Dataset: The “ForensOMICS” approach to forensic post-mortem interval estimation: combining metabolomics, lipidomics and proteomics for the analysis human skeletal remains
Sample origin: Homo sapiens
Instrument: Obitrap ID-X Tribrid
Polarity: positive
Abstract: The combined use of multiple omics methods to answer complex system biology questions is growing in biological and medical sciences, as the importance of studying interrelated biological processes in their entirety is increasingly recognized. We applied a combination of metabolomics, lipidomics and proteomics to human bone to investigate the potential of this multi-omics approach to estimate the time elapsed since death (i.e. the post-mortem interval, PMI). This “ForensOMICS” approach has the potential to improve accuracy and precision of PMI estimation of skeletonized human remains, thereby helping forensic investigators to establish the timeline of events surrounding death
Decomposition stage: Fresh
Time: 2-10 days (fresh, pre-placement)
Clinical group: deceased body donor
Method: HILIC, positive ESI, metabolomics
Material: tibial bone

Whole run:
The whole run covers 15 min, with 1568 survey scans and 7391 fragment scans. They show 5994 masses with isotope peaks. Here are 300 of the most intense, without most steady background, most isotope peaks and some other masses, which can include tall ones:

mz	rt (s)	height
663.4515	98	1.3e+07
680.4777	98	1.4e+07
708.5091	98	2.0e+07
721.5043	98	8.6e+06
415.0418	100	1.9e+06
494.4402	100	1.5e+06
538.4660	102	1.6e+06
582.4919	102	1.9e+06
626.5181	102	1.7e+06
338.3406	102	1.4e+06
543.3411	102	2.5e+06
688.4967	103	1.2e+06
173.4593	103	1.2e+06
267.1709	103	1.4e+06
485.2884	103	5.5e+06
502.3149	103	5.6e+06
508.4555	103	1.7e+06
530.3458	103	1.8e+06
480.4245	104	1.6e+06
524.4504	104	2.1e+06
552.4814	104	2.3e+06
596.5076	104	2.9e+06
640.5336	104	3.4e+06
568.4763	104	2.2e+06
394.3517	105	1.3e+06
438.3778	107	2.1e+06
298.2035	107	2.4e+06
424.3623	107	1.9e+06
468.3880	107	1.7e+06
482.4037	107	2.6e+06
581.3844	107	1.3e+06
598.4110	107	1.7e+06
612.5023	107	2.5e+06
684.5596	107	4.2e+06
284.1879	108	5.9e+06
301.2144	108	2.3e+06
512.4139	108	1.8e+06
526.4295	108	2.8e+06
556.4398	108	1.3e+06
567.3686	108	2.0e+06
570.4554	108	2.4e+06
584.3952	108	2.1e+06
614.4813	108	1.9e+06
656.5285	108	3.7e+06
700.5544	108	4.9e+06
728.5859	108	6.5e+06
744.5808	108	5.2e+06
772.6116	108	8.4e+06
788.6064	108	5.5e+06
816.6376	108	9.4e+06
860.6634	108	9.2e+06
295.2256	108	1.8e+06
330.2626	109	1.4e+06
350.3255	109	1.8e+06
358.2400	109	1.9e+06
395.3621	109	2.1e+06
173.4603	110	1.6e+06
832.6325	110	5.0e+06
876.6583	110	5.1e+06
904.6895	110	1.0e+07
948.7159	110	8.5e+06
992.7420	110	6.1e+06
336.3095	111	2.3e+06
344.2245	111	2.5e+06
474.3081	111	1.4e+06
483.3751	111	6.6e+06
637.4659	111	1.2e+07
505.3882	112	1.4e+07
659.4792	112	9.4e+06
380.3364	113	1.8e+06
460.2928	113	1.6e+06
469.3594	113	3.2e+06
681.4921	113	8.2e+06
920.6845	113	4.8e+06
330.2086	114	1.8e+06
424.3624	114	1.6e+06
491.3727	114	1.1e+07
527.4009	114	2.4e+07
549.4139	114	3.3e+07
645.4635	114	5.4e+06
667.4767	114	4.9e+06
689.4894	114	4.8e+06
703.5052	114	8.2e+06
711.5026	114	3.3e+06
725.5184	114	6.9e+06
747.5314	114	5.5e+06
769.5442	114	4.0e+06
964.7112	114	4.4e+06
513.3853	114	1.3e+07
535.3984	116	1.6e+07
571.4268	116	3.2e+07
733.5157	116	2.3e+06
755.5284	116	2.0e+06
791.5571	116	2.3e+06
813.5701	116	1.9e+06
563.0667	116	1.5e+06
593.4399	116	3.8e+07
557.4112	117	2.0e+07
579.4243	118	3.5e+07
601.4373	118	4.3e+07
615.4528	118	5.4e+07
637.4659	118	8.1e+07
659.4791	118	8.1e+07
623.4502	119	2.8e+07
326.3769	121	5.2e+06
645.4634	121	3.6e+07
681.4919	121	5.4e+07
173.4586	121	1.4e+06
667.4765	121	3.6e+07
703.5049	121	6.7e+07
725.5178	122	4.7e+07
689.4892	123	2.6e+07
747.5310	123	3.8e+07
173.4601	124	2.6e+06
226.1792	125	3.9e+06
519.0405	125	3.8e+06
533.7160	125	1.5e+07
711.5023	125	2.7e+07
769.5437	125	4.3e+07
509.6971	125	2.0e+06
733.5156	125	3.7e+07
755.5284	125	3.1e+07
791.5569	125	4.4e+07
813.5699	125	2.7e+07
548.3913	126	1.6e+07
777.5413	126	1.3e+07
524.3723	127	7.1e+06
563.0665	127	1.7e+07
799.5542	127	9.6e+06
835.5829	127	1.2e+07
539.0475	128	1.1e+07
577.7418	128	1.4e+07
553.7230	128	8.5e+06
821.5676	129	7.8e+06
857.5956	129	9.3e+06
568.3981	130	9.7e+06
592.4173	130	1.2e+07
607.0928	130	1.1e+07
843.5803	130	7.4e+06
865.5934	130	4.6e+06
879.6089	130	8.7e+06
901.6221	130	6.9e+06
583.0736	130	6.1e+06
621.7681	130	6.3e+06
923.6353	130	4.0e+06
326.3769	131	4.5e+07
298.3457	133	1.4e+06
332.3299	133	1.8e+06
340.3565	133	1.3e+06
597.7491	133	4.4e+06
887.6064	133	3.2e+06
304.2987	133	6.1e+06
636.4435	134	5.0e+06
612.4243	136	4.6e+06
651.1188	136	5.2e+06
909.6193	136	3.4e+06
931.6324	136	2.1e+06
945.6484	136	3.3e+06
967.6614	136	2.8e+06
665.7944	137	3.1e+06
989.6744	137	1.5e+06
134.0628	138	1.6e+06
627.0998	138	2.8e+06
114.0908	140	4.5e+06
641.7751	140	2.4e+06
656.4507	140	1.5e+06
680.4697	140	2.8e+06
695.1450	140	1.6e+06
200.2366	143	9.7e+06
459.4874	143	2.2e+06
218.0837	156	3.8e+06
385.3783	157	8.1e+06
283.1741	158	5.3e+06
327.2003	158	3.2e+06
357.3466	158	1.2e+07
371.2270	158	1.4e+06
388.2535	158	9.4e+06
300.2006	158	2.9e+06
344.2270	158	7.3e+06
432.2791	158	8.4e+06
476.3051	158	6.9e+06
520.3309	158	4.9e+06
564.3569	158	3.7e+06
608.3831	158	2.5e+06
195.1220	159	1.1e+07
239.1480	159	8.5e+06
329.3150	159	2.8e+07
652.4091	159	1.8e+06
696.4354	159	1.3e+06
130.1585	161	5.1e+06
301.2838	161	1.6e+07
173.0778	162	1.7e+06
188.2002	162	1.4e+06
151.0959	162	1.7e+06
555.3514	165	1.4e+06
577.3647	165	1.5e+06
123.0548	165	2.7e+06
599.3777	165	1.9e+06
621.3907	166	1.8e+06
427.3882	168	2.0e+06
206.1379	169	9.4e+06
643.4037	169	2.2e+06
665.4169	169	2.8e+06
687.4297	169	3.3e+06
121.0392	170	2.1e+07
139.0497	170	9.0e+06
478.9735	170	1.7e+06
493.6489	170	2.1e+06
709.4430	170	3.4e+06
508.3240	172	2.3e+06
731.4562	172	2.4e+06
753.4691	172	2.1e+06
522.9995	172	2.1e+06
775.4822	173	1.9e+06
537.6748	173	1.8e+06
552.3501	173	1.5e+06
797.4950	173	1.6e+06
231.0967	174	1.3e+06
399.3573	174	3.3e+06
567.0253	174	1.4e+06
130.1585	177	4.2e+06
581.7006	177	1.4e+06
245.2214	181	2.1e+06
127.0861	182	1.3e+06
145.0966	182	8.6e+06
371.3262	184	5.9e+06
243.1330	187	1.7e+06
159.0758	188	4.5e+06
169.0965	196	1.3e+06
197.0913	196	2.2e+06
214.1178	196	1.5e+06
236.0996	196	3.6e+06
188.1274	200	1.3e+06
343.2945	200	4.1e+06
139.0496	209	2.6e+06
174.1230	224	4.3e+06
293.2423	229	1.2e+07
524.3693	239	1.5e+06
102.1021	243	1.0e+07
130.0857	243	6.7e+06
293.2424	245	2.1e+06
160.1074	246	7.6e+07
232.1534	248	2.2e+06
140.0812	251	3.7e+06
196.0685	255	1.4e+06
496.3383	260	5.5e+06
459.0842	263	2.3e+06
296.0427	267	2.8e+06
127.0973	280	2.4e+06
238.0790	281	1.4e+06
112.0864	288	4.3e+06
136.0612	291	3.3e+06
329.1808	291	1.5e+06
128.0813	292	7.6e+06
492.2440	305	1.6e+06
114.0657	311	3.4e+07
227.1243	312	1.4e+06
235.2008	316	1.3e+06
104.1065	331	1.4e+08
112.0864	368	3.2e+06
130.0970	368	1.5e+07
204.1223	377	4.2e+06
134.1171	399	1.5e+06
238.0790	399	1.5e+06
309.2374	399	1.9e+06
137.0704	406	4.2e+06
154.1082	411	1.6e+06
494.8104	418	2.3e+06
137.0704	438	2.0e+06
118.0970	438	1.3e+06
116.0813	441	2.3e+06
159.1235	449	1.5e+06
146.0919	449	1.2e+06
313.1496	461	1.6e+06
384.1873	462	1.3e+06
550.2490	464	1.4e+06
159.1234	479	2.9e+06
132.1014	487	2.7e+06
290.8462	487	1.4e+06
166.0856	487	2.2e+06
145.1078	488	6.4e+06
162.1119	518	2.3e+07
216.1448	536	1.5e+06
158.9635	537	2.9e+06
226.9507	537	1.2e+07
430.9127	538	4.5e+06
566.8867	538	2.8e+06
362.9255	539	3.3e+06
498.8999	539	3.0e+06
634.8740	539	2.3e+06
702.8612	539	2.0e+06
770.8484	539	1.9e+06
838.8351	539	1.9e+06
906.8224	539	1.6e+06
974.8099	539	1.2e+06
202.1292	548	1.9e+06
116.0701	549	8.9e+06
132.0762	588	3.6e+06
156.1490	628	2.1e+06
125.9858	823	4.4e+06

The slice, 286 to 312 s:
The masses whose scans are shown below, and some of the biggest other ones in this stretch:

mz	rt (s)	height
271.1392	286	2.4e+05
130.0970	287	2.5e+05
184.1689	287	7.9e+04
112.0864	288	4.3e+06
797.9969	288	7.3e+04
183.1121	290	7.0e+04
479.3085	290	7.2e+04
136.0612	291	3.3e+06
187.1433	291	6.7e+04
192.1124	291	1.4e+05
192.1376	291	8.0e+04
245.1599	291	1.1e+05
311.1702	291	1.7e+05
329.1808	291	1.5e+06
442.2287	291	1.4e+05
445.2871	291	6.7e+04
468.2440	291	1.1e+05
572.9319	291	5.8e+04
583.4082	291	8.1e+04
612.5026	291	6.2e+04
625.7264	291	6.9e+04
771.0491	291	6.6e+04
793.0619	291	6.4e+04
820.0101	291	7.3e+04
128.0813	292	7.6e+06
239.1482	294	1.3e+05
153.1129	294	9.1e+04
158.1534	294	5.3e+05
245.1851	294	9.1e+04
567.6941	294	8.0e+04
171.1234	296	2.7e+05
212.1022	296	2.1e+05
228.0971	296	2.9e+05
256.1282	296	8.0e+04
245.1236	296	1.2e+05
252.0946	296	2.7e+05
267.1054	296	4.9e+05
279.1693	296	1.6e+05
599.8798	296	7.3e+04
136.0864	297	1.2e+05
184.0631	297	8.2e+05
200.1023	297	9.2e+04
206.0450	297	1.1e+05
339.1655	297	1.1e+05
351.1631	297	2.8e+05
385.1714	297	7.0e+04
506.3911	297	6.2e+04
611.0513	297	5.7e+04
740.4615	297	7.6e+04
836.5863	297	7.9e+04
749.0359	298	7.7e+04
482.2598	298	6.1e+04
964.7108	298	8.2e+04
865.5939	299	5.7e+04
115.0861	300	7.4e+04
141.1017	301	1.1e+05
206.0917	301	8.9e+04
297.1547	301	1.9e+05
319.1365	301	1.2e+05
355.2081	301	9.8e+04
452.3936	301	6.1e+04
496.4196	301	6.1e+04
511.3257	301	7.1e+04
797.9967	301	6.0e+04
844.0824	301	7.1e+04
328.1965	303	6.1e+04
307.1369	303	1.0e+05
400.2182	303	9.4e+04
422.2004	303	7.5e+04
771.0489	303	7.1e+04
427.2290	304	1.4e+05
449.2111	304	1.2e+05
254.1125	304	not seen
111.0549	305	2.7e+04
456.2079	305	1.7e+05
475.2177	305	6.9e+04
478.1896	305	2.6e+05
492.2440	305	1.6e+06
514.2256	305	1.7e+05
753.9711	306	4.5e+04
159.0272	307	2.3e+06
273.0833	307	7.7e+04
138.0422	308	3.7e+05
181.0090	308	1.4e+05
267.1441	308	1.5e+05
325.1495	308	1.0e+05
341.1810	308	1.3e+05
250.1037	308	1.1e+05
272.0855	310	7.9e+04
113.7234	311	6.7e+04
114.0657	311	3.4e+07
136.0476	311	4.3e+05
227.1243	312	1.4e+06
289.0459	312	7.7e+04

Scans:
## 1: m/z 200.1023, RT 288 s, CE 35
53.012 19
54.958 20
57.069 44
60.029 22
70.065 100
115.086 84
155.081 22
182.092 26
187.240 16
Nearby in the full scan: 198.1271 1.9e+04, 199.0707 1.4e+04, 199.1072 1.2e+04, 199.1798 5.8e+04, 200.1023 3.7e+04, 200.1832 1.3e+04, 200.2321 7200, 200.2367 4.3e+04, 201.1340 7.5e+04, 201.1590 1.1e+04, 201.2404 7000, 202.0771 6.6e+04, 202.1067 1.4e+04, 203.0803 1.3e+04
Ion formula probably C8H14N3O3+. The spectrum may be mixed.
Structure candidates for C8H13N3O3 [M+H]+, most likely first:
- 0.23 1-(2-formamidoacetyl)pyrrolidine-2-carboxamide, NC(=O)C1CCCN1C(=O)CNC=O
- 0.77 none of these
Fragment ions:
- 53.012 C2HN2+ (loss of C6H13NO3)
- 57.069 C4H9+ (loss of C4H5N3O3)
- 70.065 C4H8N+ (loss of C4H6N2O3)
- 115.086 C5H11N2O+ (loss of C3H3NO2)
- 155.081 C7H11N2O2+ (loss of CH3NO)
- 182.092 C8H12N3O2+ (loss of H2O)

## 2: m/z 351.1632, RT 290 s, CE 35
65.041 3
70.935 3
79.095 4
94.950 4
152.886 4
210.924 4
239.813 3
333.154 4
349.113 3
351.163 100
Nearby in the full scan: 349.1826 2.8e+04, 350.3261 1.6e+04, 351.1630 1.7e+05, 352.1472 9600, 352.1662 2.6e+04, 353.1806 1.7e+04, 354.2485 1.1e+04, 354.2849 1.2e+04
The ion is C14H24N4NaO5+. Another ion of the same compound would help confirm this.

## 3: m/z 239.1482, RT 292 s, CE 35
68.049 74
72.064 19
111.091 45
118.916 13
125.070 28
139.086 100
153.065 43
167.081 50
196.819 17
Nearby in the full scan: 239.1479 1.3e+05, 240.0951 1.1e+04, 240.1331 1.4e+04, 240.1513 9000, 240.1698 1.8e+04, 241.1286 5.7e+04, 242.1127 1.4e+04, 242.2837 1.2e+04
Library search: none. Formula: undetermined.

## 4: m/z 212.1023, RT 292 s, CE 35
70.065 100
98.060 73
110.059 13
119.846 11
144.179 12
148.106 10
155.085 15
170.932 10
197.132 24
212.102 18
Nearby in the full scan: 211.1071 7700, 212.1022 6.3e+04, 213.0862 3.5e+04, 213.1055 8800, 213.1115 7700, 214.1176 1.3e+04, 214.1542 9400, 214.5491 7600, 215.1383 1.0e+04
C9H14N3O3+; most likely C9H13N3O3 as [M+H]+. No structure assigned. This scan alone may not settle the call.
Fragment ions:
- 70.065 C4H8N+ (loss of C5H6N2O3)
- 98.060 C5H8NO+ (loss of C4H6N2O2)
- 110.059 C6H8NO+ (loss of C3H6N2O2)
- 212.102 C9H14N3O3+ (precursor)

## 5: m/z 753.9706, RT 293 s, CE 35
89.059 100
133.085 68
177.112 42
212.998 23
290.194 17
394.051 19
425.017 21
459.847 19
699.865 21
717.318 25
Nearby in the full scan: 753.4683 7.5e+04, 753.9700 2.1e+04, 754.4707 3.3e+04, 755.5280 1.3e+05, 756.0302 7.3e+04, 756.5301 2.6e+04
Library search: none. Formula: undetermined. The spectrum may be mixed.

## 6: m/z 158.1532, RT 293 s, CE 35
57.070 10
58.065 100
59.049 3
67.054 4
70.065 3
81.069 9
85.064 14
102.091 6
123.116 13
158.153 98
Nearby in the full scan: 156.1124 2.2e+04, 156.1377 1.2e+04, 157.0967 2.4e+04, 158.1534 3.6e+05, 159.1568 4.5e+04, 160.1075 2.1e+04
Likely 2,2,6,6-Tetramethyl-4-piperidinol, CC1(C)CC(O)CC(C)(C)N1 (C9H19NO, [M+H]+).
Structure candidates for C9H19NO [M+H]+, most likely first:
- 0.76 2,2,6,6-Tetramethyl-4-piperidinol, CC1(C)CC(O)CC(C)(C)N1
- 0.24 none of these
Fragment ions:
- 57.070 C4H9+ (loss of C5H11NO)
- 58.065 C3H8N+ (loss of C6H12O)
- 67.054 C5H7+
- 81.069 C6H9+
- 85.064 C5H9O+ (loss of C4H11N)
- 102.091 C5H12NO+ (loss of C4H8)
- 123.116 C9H15+ (loss of H2O + NH3)
- 158.153 C9H20NO+ (precursor)

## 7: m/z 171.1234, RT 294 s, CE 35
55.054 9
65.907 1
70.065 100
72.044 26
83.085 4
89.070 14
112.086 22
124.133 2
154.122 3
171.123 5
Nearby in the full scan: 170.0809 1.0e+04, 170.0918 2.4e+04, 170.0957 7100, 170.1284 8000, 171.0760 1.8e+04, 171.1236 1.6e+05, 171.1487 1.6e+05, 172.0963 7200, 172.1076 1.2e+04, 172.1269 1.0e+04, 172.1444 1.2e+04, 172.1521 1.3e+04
C7H15N4O+; most likely C7H14N4O as [M+H]+. No structure assigned. The spectrum may be mixed.
Structure candidates for C7H14N4O [M+H]+, most likely first:
- 0.14 CC(=O)NC1CCCN1C(=N)N (in silico)
- 0.06 CC(=O)NCCC1CN=C(N)N1
- 0.03 CNC(=O)C1CCCN1C(=N)N (in silico)
- 0.03 N=C(N)N1CCCC1CC(N)=O (in silico)
- 0.74 none of these
Fragment ions:
- 55.054 C4H7+ (loss of C3H8N4O)
- 70.065 C4H8N+ (loss of C3H7N3O)
- 72.044 C3H6NO+ (loss of C4H9N3)
- 89.070 C3H9N2O+ (loss of C4H6N2)
- 112.086 C5H10N3+ (loss of C2H5NO)
- 171.123 C7H15N4O+ (precursor)

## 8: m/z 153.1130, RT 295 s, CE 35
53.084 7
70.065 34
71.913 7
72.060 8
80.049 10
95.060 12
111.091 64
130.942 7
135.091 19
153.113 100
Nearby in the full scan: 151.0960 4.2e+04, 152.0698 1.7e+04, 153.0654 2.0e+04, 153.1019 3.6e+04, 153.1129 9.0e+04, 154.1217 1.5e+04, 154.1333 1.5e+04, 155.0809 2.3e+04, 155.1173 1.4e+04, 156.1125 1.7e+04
Ion formula probably C7H13N4+.
Structure candidates for C7H12N4 [M+H]+, most likely first:
- 0.07 5,8-dimethyl-6,7-dihydro-1,2,4-triazocin-3-amine, CC1=NN=C(N)N=C(C)CC1
- 0.07 4-methyl-6-propan-2-yl-1,3,5-triazin-2-amine, Cc1nc(N)nc(C(C)C)n1
- 0.04 5,8-dimethyl-1,2-dihydro-1,2,4-triazocin-3-amine, Cc1ccc(C)[nH][nH]c(N)n1
- 0.82 none of these
Fragment ions:
- 70.065 C4H8N+ (loss of C3H5N3)
- 80.049 C5H6N+ (loss of C2H7N3)
- 95.060 C5H7N2+ (loss of C2H6N2)
- 111.091 C6H11N2+ (loss of CH2N2)
- 153.113 C7H13N4+ (precursor)

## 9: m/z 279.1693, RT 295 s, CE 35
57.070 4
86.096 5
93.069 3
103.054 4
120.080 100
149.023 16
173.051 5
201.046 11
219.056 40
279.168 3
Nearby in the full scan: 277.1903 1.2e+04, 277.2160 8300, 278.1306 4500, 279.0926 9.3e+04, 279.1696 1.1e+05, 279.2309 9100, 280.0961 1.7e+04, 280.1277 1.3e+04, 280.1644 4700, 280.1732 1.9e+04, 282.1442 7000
Ion formula probably C15H23N2O3+. The spectrum may be mixed.
Fragment ions:
- 86.096 C5H12N+ (loss of C10H11NO3)
- 103.054 C8H7+ (loss of C7H16N2O3)
- 120.080 C8H10N+ (loss of C7H13NO3)
- 149.023 C8H5O3+ (loss of C7H18N2)
- 279.168 C15H23N2O3+ (precursor)

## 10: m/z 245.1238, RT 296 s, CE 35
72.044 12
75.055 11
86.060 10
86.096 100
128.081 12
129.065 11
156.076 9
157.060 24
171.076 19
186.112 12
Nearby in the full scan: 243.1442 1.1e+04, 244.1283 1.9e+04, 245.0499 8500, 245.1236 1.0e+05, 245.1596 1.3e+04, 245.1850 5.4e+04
C9H17N4O4+; most likely C9H16N4O4 as [M+H]+. No structure assigned.
Fragment ions:
- 72.044 C3H6NO+ (loss of C6H11N3O3)
- 75.055 C2H7N2O+ (loss of C7H10N2O3)
- 86.060 C4H8NO+ (loss of C5H9N3O3)
- 86.096 C5H12N+ (loss of C4H5N3O4)
- 128.081 C5H10N3O+ (loss of C4H7NO3)
- 129.065 C5H9N2O2+ (loss of C4H8N2O2)
- 156.076 C6H10N3O2+ (loss of C3H7NO2)
- 157.060 C6H9N2O3+ (loss of C3H8N2O)
- 171.076 C7H11N2O3+ (loss of C2H6N2O)

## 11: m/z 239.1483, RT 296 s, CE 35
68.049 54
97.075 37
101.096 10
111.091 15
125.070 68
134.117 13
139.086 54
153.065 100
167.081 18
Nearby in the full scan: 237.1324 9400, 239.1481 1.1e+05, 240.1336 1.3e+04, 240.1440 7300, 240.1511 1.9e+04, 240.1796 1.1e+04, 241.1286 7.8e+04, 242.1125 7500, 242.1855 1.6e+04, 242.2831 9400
Ion formula probably C10H23O6+. Possibly formed in the source. Much of the strong signal is not assigned to this ion.

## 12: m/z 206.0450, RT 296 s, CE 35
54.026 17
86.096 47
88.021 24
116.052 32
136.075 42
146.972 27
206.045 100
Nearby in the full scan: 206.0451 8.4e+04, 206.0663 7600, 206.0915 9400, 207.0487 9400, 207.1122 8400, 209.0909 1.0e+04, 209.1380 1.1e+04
Likely choline sulfate, C[N+](C)(C)CCOS(=O)(=O)[O-] (C5H13NO4S, [M+Na]+).
Structure candidates for C5H13NO4S [M+Na]+, most likely first:
- 0.79 choline sulfate, C[N+](C)(C)CCOS(=O)(=O)[O-]
- 0.21 none of these
Fragment ions:
- 86.096 C5H12N+ (loss of HNaO4S)
- 88.021 C3H6NS+
- 146.972 C2H4NaO4S+ (loss of C3H9N)
- 206.045 C5H13NNaO4S+ (precursor)

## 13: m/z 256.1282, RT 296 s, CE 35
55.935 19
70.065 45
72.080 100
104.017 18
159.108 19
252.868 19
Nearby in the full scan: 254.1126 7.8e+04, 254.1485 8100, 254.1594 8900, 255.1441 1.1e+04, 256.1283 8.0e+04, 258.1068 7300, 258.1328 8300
Ion formula probably C11H18N3O4+.
Fragment ions:
- 70.065 C4H8N+ (loss of C7H10N2O4)
- 72.080 C4H10N+ (loss of C7H8N2O4)

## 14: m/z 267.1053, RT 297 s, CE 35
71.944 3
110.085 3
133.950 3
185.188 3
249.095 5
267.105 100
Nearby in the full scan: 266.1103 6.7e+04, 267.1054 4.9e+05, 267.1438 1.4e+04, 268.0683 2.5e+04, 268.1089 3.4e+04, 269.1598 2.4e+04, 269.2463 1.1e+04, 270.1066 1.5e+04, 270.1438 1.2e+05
Elutes with scan 10, and the two masses fit one molecule, C9H16N4O4, as [M+H]+ there and [M+Na]+ here. The ion is then C9H16N4NaO4+.

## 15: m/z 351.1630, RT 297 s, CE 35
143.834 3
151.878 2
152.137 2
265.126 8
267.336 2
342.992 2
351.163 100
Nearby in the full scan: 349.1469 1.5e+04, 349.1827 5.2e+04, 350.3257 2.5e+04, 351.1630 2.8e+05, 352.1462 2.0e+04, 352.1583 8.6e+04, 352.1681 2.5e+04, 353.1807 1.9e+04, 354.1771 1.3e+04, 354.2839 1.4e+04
The ion is C14H24N4NaO5+. Another ion of the same compound would help confirm this.

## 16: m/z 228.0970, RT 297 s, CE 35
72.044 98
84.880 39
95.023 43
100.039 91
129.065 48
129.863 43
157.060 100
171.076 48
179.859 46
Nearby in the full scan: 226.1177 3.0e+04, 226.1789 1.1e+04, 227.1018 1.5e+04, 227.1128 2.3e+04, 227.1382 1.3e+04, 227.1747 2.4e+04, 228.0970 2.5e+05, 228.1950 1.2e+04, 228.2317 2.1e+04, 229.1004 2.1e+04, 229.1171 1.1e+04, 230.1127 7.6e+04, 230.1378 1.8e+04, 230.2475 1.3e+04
The ion is C9H14N3O4+.
Fragment ions:
- 72.044 C3H6NO+ (loss of C6H8N2O3)
- 95.023 C4H3N2O+ (loss of C5H11NO3)
- 100.039 C4H6NO2+ (loss of C5H8N2O2)
- 129.065 C5H9N2O2+ (loss of C4H5NO2)
- 157.060 C6H9N2O3+ (loss of C3H5NO)
- 171.076 C7H11N2O3+ (loss of C2H3NO)

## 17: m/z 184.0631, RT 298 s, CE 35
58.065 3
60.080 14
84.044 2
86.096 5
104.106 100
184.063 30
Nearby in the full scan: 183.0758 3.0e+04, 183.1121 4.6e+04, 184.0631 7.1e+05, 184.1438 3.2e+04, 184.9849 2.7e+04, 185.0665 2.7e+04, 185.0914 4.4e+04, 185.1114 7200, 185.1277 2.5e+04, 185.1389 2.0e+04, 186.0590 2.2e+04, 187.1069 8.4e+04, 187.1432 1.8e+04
Comes out with scan 12, and the two masses fit one molecule, C5H13NO4S, as [M+Na]+ there and [M+H]+ here. So this ion is probably C5H14NO4S+.
Fragment ions:
- 60.080 C3H10N+ (loss of C2H4O4S)
- 86.096 C5H12N+ (loss of H2O4S)
- 104.106 C5H14NO+ (loss of SO3)
- 184.063 C5H14NO4S+ (precursor)

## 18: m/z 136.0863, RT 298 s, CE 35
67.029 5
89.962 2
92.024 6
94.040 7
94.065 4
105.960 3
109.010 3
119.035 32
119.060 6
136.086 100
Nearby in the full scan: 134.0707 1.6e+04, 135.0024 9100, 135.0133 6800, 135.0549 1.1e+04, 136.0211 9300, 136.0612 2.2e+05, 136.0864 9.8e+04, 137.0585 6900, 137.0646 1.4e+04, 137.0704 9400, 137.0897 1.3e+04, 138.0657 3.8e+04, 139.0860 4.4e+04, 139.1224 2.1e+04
C7H10N3+; most likely C7H9N3 as [M+H]+. No structure assigned. The spectrum may be mixed.

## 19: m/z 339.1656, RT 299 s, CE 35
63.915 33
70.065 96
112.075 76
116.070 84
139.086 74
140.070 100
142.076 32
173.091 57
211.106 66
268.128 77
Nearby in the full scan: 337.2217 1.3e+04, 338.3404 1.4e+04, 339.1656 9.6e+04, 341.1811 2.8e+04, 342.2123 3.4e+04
Ion formula probably C15H23N4O5+. This scan alone may not settle the call.
Fragment ions:
- 70.065 C4H8N+
- 112.075 C6H10NO+
- 116.070 C5H10NO2+
- 139.086 C7H11N2O+
- 140.070 C7H10NO2+ (loss of C8H13N3O3)
- 173.091 C7H13N2O3+ (loss of C8H10N2O2)
- 211.106 C10H15N2O3+ (loss of C5H8N2O2)
- 268.128 C12H18N3O4+ (loss of C3H5NO)

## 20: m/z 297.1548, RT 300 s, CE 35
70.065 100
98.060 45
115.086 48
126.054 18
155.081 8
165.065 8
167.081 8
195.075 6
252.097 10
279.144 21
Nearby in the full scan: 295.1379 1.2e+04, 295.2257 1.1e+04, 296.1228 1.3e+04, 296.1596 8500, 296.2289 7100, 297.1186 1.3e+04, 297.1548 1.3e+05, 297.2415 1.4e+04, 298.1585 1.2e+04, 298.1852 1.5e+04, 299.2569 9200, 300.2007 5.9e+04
C13H21N4O4+; most likely C13H20N4O4 as [M+H]+. No structure assigned.
Structure candidates for C13H20N4O4 [M+H]+, most likely first:
- 0.13 NC(=O)C1CCCN1C(=O)CNC(=O)C1CCCN1C=O (in silico)
- 0.04 CC(NC(=O)C1CCC(=O)N1)C(=O)N1CCCC1C(N)=O
- 0.83 none of these
Fragment ions:
- 70.065 C4H8N+
- 98.060 C5H8NO+ (loss of C8H13N3O3)
- 115.086 C5H11N2O+ (loss of C8H10N2O3)
- 126.054 C6H8NO2+ (loss of C7H13N3O2)
- 155.081 C7H11N2O2+ (loss of C6H10N2O2)
- 165.065 C8H9N2O2+ (loss of C5H12N2O2)
- 167.081 C8H11N2O2+ (loss of C5H10N2O2)
- 195.075 C9H11N2O3+ (loss of C4H10N2O)
- 252.097 C11H14N3O4+ (loss of C2H7N)
- 279.144 C13H19N4O3+ (loss of H2O)

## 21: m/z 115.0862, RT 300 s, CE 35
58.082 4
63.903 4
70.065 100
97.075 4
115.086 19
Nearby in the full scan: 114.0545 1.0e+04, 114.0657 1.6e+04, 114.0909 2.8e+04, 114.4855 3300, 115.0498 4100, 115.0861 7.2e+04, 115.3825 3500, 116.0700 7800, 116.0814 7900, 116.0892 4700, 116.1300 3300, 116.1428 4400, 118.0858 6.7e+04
Elutes with scan 20, which has this ion among its fragments, so it may be a piece formed before the scan. Going by this scan only: C5H11N2O+; most likely C5H10N2O as [M+H]+. No structure assigned.
Structure candidates, most likely first:
- 0.28 3-aminopiperidin-2-one, NC1CCCNC1=O as [M+H]+
- 0.18 Ornithine, NCCCC(N)C(=O)O as [M+H-H2O]+
- 0.54 none of these
Fragment ions:
- 70.065 C4H8N+ (loss of CH3NO)
- 115.086 C5H11N2O+ (precursor)

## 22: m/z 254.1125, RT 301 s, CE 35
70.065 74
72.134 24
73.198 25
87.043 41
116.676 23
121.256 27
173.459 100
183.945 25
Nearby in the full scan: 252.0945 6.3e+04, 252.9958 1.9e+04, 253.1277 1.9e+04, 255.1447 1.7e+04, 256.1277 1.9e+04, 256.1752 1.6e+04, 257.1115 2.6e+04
C11H16N3O4+; most likely C11H15N3O4 as [M+H]+. No structure assigned. Much of the strong signal is not assigned to this ion.

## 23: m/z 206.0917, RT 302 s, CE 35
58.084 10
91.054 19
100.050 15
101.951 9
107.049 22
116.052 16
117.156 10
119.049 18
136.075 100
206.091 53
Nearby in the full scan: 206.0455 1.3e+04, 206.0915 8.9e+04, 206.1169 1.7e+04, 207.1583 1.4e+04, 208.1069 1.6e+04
Tentatively phorbatopsin C, NC1=NC(=O)C(Cc2ccc(O)cc2)N1 or a related isomer (C10H11N3O2, [M+H]+).
Structure candidates for C10H11N3O2 [M+H]+, most likely first:
- 0.40 phorbatopsin C, NC1=NC(=O)C(Cc2ccc(O)cc2)N1
- 0.20 O=C1NN=CC(Cc2ccc(O)cc2)N1
- 0.40 none of these
Fragment ions:
- 91.054 C7H7+ (loss of C3H5N3O2)
- 100.050 C3H6N3O+ (loss of C7H6O)
- 107.049 C7H7O+ (loss of C3H5N3O)
- 119.049 C8H7O+ (loss of C2H5N3O)
- 136.075 C8H10NO+ (loss of C2H2N2O)
- 206.091 C10H12N3O2+ (precursor)

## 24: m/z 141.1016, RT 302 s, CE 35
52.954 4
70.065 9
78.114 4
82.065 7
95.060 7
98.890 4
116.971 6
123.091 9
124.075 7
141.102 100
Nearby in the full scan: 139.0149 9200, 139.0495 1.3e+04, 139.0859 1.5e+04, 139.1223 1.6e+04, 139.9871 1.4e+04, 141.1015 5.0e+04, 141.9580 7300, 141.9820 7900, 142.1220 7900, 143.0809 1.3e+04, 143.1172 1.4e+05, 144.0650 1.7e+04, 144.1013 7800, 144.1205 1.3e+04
The ion is C7H13N2O+.
Fragment ions:
- 70.065 C4H8N+ (loss of C3H5NO)
- 82.065 C5H8N+ (loss of C2H5NO)
- 95.060 C5H7N2+ (loss of C2H6O)
- 123.091 C7H11N2+ (loss of H2O)
- 124.075 C7H10NO+ (loss of NH3)
- 141.102 C7H13N2O+ (precursor)

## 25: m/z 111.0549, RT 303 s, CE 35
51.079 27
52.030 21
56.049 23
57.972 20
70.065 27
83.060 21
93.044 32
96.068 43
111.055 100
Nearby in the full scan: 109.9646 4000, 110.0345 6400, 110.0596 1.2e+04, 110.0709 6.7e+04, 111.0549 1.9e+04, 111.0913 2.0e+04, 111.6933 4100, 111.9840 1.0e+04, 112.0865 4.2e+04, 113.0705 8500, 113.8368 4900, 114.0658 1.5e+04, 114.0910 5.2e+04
C5H7N2O+; most likely C5H6N2O as [M+H]+. No structure assigned. The spectrum may be mixed.

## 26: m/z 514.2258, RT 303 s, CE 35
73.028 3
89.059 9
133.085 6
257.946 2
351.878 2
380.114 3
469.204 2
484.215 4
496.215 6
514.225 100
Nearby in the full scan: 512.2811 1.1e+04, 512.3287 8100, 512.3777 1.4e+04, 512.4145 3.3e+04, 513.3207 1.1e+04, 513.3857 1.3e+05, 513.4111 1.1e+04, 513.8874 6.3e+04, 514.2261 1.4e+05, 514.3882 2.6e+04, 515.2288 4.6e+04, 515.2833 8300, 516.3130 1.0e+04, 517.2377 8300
Ion formula probably C23H33N5NaO7+. This scan alone may not settle the call.
Fragment ions:
- 73.028 C3H5O2+
- 89.059 C4H9O2+
- 133.085 C6H13O3+
- 469.204 C22H30N4NaO6+ (loss of CH3NO)
- 484.215 C22H31N5NaO6+ (loss of CH2O)
- 496.215 C23H31N5NaO6+ (loss of H2O)
- 514.225 C23H33N5NaO7+ (precursor)

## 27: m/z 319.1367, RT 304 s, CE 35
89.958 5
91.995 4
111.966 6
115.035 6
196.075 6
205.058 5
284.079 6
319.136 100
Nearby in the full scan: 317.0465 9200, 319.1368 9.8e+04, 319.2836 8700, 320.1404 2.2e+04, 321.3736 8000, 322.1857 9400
Elutes with scan 20, and together they fit one molecule, C13H20N4O4, as [M+H]+ there and [M+Na]+ here. The ion is then C13H20N4NaO4+.

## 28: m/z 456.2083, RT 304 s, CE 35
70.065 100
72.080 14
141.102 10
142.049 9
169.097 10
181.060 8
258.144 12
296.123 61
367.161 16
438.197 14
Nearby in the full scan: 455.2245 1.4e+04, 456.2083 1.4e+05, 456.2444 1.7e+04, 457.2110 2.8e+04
Reads as metal adduct ion.

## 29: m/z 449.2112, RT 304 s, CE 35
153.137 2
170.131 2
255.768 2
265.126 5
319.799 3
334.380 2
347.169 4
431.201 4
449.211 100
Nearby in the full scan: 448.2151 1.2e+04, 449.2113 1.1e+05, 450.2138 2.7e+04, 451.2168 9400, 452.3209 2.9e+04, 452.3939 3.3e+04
Ion formula probably C18H30N6NaO6+. Another ion of the same compound would help confirm this.

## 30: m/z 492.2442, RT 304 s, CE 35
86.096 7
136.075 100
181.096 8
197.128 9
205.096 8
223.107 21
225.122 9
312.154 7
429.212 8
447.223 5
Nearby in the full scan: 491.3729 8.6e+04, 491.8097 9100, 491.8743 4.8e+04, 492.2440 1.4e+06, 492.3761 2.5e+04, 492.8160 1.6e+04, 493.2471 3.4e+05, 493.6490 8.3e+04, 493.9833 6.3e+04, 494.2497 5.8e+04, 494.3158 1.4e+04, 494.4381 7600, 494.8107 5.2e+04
C23H34N5O7+; most likely C23H33N5O7 as [M+H]+. No structure assigned.
Structure candidates for C23H33N5O7 [M+H]+, most likely first:
- 0.14 CC(C)CC(NC(=O)C1CCC(=O)N1)C(=O)NC(CO)C(=O)NC(Cc1ccc(O)cc1)C(N)=O (in silico)
- 0.86 none of these
Fragment ions:
- 86.096 C5H12N+
- 136.075 C8H10NO+
- 181.096 C9H13N2O2+
- 197.128 C10H17N2O2+
- 205.096 C11H13N2O2+
- 223.107 C11H15N2O3+
- 225.122 C11H17N2O3+
- 312.154 C14H22N3O5+ (loss of C9H12N2O2)
- 447.223 C22H31N4O6+ (loss of CH3NO)

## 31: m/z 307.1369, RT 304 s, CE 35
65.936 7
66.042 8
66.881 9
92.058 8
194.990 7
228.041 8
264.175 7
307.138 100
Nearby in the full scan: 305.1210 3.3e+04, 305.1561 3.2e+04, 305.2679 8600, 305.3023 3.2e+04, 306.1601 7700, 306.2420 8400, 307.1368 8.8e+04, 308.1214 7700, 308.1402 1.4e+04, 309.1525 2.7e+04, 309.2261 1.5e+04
The ion is C12H20N4NaO4+. Another ion of the same compound would help confirm this.

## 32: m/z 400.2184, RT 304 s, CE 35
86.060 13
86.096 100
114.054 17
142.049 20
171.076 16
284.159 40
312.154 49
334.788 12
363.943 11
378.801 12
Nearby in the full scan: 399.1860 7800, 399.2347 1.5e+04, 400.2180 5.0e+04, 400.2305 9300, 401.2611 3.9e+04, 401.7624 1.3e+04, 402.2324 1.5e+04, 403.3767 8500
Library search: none. Formula: undetermined.

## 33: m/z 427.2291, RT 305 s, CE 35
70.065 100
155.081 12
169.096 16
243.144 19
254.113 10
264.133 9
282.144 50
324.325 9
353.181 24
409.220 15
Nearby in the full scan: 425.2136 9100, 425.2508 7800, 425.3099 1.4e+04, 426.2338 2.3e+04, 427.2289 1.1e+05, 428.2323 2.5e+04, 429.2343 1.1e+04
C18H31N6O6+; most likely C18H30N6O6 as [M+H]+. No structure assigned.
Structure candidates for C18H30N6O6 [M+H]+, most likely first:
- 0.06 CC(NC(=O)C1CCCN1C(=O)C1CCCN1C(=O)C(N)CO)C(=O)NCC(N)=O (in silico)
- 0.05 CC(=O)NC(C)C(=O)NC(C)C(=O)N1CCCC1C(=O)NC(C)C(=O)NCC(N)=O (in silico)
- 0.89 none of these
Fragment ions:
- 70.065 C4H8N+
- 155.081 C7H11N2O2+
- 169.096 C8H13N2O2+
- 243.144 C10H19N4O3+ (loss of C8H12N2O3)
- 254.113 C11H16N3O4+ (loss of C7H15N3O2)
- 264.133 C13H18N3O3+ (loss of C5H13N3O3)
- 282.144 C13H20N3O4+ (loss of C5H11N3O2)

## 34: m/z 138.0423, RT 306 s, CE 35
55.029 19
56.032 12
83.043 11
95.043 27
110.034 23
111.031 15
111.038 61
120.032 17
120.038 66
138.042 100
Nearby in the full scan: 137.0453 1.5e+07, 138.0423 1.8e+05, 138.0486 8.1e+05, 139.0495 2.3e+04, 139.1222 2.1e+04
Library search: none. Formula: undetermined. The spectrum may be mixed.

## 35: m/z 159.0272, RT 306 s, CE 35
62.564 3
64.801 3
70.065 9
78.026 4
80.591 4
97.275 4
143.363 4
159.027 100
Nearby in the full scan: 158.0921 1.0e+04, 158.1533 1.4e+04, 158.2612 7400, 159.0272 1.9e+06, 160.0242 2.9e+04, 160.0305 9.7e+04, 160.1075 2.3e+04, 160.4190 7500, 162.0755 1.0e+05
The ion is C5H4N4NaO+. Another ion of the same compound would help confirm this.

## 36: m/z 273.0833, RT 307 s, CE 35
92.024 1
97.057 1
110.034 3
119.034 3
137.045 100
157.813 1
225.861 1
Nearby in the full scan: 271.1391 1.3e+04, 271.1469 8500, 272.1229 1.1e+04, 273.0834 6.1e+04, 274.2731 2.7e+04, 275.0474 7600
Elutes with scan 35, and together they fit one molecule, C5H4N4O, as [M+Na]+ there and [2M+H]+ here. That would make the ion C10H9N8O2+.
Fragment ions:
- 137.045 C5H5N4O+ (loss of C5H4N4O)

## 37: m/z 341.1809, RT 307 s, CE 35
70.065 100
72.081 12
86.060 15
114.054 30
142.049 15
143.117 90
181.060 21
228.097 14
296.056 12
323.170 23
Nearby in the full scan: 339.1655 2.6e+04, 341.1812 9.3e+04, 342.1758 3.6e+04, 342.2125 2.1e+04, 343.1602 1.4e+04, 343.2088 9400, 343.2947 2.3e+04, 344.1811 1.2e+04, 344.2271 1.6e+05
Ion formula probably C15H25N4O5+.
Fragment ions:
- 70.065 C4H8N+
- 72.081 C4H10N+
- 86.060 C4H8NO+
- 114.054 C5H8NO2+
- 142.049 C6H8NO3+ (loss of C9H17N3O2)
- 143.117 C7H15N2O+ (loss of C8H10N2O4)
- 181.060 C8H9N2O3+ (loss of C7H16N2O2)
- 228.097 C9H14N3O4+ (loss of C6H11NO)
- 323.170 C15H23N4O4+ (loss of H2O)

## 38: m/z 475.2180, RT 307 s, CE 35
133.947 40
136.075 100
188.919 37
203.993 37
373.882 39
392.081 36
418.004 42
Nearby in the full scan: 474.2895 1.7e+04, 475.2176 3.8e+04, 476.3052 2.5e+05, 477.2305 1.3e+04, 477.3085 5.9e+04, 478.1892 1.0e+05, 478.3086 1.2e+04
Ion formula probably C23H31N4O7+. This scan alone may not settle the call. Much of the strong signal is not assigned to this ion.

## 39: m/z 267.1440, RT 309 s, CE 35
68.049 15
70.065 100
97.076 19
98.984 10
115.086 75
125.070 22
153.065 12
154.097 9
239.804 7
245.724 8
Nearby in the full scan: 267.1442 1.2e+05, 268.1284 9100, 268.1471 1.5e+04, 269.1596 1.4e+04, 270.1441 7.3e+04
C12H19N4O3+; most likely C12H18N4O3 as [M+H]+. No structure assigned. Likely class: Carboxylic acids and derivatives.
Fragment ions:
- 68.049 C4H6N+ (loss of C8H13N3O3)
- 70.065 C4H8N+ (loss of C8H11N3O3)
- 97.076 C5H9N2+ (loss of C7H10N2O3)
- 115.086 C5H11N2O+ (loss of C7H8N2O2)
- 125.070 C6H9N2O+ (loss of C6H10N2O2)
- 153.065 C7H9N2O2+ (loss of C5H10N2O)
- 154.097 C7H12N3O+ (loss of C5H7NO2)

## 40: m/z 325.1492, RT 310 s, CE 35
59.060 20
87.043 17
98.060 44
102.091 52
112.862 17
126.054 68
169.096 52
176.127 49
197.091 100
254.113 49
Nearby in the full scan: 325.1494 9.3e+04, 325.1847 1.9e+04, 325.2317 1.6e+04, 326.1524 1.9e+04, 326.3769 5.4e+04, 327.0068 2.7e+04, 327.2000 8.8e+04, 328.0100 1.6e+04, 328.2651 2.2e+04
The ion is C14H21N4O5+.
Fragment ions:
- 59.060 C2H7N2+
- 87.043 C4H7O2+
- 98.060 C5H8NO+
- 102.091 C5H12NO+
- 126.054 C6H8NO2+ (loss of C8H13N3O3)
- 169.096 C8H13N2O2+ (loss of C6H8N2O3)
- 176.127 C8H18NO3+ (loss of C6H3N3O2)
- 197.091 C9H13N2O3+ (loss of C5H8N2O2)
- 254.113 C11H16N3O4+ (loss of C3H5NO)

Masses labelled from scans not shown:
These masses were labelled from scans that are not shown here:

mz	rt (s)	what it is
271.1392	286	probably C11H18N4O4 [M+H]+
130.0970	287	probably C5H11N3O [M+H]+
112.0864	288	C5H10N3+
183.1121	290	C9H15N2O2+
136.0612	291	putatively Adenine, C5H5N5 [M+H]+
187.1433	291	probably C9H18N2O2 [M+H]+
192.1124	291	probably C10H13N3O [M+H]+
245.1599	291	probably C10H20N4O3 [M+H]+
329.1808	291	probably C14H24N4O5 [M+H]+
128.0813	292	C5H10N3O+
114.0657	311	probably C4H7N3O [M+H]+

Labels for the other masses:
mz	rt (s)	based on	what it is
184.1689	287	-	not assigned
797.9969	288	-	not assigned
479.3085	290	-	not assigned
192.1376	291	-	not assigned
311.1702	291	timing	probably [M+H-H2O]+ of the molecule that gives 329.1808 (C14H24N4O5)
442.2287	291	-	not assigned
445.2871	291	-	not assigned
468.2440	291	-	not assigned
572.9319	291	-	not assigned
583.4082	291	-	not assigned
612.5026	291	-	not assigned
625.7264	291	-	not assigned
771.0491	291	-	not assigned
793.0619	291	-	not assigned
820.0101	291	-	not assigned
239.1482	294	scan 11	tentatively C10H23O6+ (the spectrum may be mixed)
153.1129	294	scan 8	tentatively C7H13N4+
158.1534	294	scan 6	likely 2,2,6,6-Tetramethyl-4-piperidinol, C9H19NO [M+H]+, usually a lab contaminant
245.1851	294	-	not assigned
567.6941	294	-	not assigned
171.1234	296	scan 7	probably C7H14N4O [M+H]+ (the spectrum may be mixed)
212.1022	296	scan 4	probably C9H13N3O3 [M+H]+
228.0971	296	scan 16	C9H14N3O4+
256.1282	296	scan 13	tentatively C11H18N3O4+
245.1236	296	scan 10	probably C9H16N4O4 [M+H]+
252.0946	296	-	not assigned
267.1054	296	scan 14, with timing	probably [M+Na]+ of the molecule that gives 245.1236 (C9H16N4O4)
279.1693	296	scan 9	tentatively C15H23N2O3+ (the spectrum may be mixed)
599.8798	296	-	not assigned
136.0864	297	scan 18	probably C7H9N3 [M+H]+ (the spectrum may be mixed)
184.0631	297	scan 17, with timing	probably [M+H]+ of the molecule that gives 206.0450 (likely choline sulfate)
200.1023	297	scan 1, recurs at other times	tentatively C8H14N3O3+ (the spectrum may be mixed) (perhaps background, or a peak's tail)
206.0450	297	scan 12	likely choline sulfate, C5H13NO4S [M+Na]+
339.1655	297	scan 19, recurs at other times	tentatively C15H23N4O5+ (perhaps background, or a peak's tail)
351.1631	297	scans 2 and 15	probably C14H24N4NaO5+
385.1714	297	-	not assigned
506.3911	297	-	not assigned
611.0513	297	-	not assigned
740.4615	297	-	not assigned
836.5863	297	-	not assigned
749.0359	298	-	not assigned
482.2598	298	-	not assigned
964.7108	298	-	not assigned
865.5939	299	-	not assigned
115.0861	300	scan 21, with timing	C5H11N2O+, probably an in-source fragment of the molecule that gives 297.1547 (C13H20N4O4)
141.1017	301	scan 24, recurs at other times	C7H13N2O+ (perhaps background, or a peak's tail)
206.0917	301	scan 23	tentatively phorbatopsin C or an isomer, C10H11N3O2 [M+H]+
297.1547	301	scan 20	probably C13H20N4O4 [M+H]+
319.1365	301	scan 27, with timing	probably [M+Na]+ of the molecule that gives 297.1547 (C13H20N4O4)
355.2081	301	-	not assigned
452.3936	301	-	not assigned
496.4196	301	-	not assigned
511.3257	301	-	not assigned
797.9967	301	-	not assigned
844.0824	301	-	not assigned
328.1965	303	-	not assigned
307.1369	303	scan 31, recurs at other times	probably C12H20N4NaO4+ (perhaps background, or a peak's tail)
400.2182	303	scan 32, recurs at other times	not assigned (perhaps background, or a peak's tail)
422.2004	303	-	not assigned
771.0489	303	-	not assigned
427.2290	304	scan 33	probably C18H30N6O6 [M+H]+
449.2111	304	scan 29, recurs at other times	tentatively C18H30N6NaO6+ (perhaps background, or a peak's tail)
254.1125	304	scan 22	probably C11H15N3O4 [M+H]+ (the spectrum may be mixed) (not in the survey scan, so doubtful)
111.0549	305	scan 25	probably C5H6N2O [M+H]+ (the spectrum may be mixed)
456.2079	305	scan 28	probably a metal adduct ion
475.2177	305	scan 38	tentatively C23H31N4O7+ (the spectrum may be mixed)
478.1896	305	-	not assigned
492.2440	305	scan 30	probably C23H33N5O7 [M+H]+
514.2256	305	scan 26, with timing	probably [M+Na]+ of the molecule that gives 492.2440 (C23H33N5O7)
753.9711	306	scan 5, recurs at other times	not assigned (perhaps background, or a peak's tail)
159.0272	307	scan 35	probably C5H4N4NaO+, which with 181.0090 and 273.0833 fits [M+Na]+ of C5H4N4O
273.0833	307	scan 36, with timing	probably [2M+H]+ of the molecule that gives 159.0272 (C5H4N4O)
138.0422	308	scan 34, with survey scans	probably an isotope peak of 137.0453
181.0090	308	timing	probably [M+2Na-H]+ of the molecule that gives 159.0272 (C5H4N4O)
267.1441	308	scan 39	probably C12H18N4O3 [M+H]+
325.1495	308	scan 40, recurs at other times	C14H21N4O5+ (perhaps background, or a peak's tail)
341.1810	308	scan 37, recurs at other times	tentatively C15H25N4O5+ (perhaps background, or a peak's tail)
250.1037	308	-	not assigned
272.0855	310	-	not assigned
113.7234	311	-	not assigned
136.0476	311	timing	probably [M+Na]+ of the molecule that gives 114.0657 (C4H7N3O)
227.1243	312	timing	probably [2M+H]+ of the molecule that gives 114.0657 (C4H7N3O)
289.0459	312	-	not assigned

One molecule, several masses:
- At 291 s, 2 masses probably come from one molecule, C14H24N4O5: 329.1808 [M+H]+ and 311.1702 [M+H-H2O]+.
- At 296 s, 2 masses probably come from one molecule, C9H16N4O4: 245.1236 [M+H]+ and 267.1054 [M+Na]+.
- At 297 s, 2 masses probably come from one molecule, likely choline sulfate (C5H13NO4S): 206.0450 [M+Na]+ and 184.0631 [M+H]+.
- At 301 s, 3 masses probably come from one molecule, C13H20N4O4: 297.1547 [M+H]+, 319.1365 [M+Na]+ and 115.0861 fragment.
- At 305 s, 2 masses probably come from one molecule, C23H33N5O7: 492.2440 [M+H]+ and 514.2256 [M+Na]+.
- At 307 s, 3 masses probably come from one molecule, C5H4N4O: 159.0272 [M+Na]+, 181.0090 [M+2Na-H]+ and 273.0833 [2M+H]+.
- At 311 s, 3 masses probably come from one molecule, C4H7N3O: 114.0657 [M+H]+, 136.0476 [M+Na]+ and 227.1243 [2M+H]+.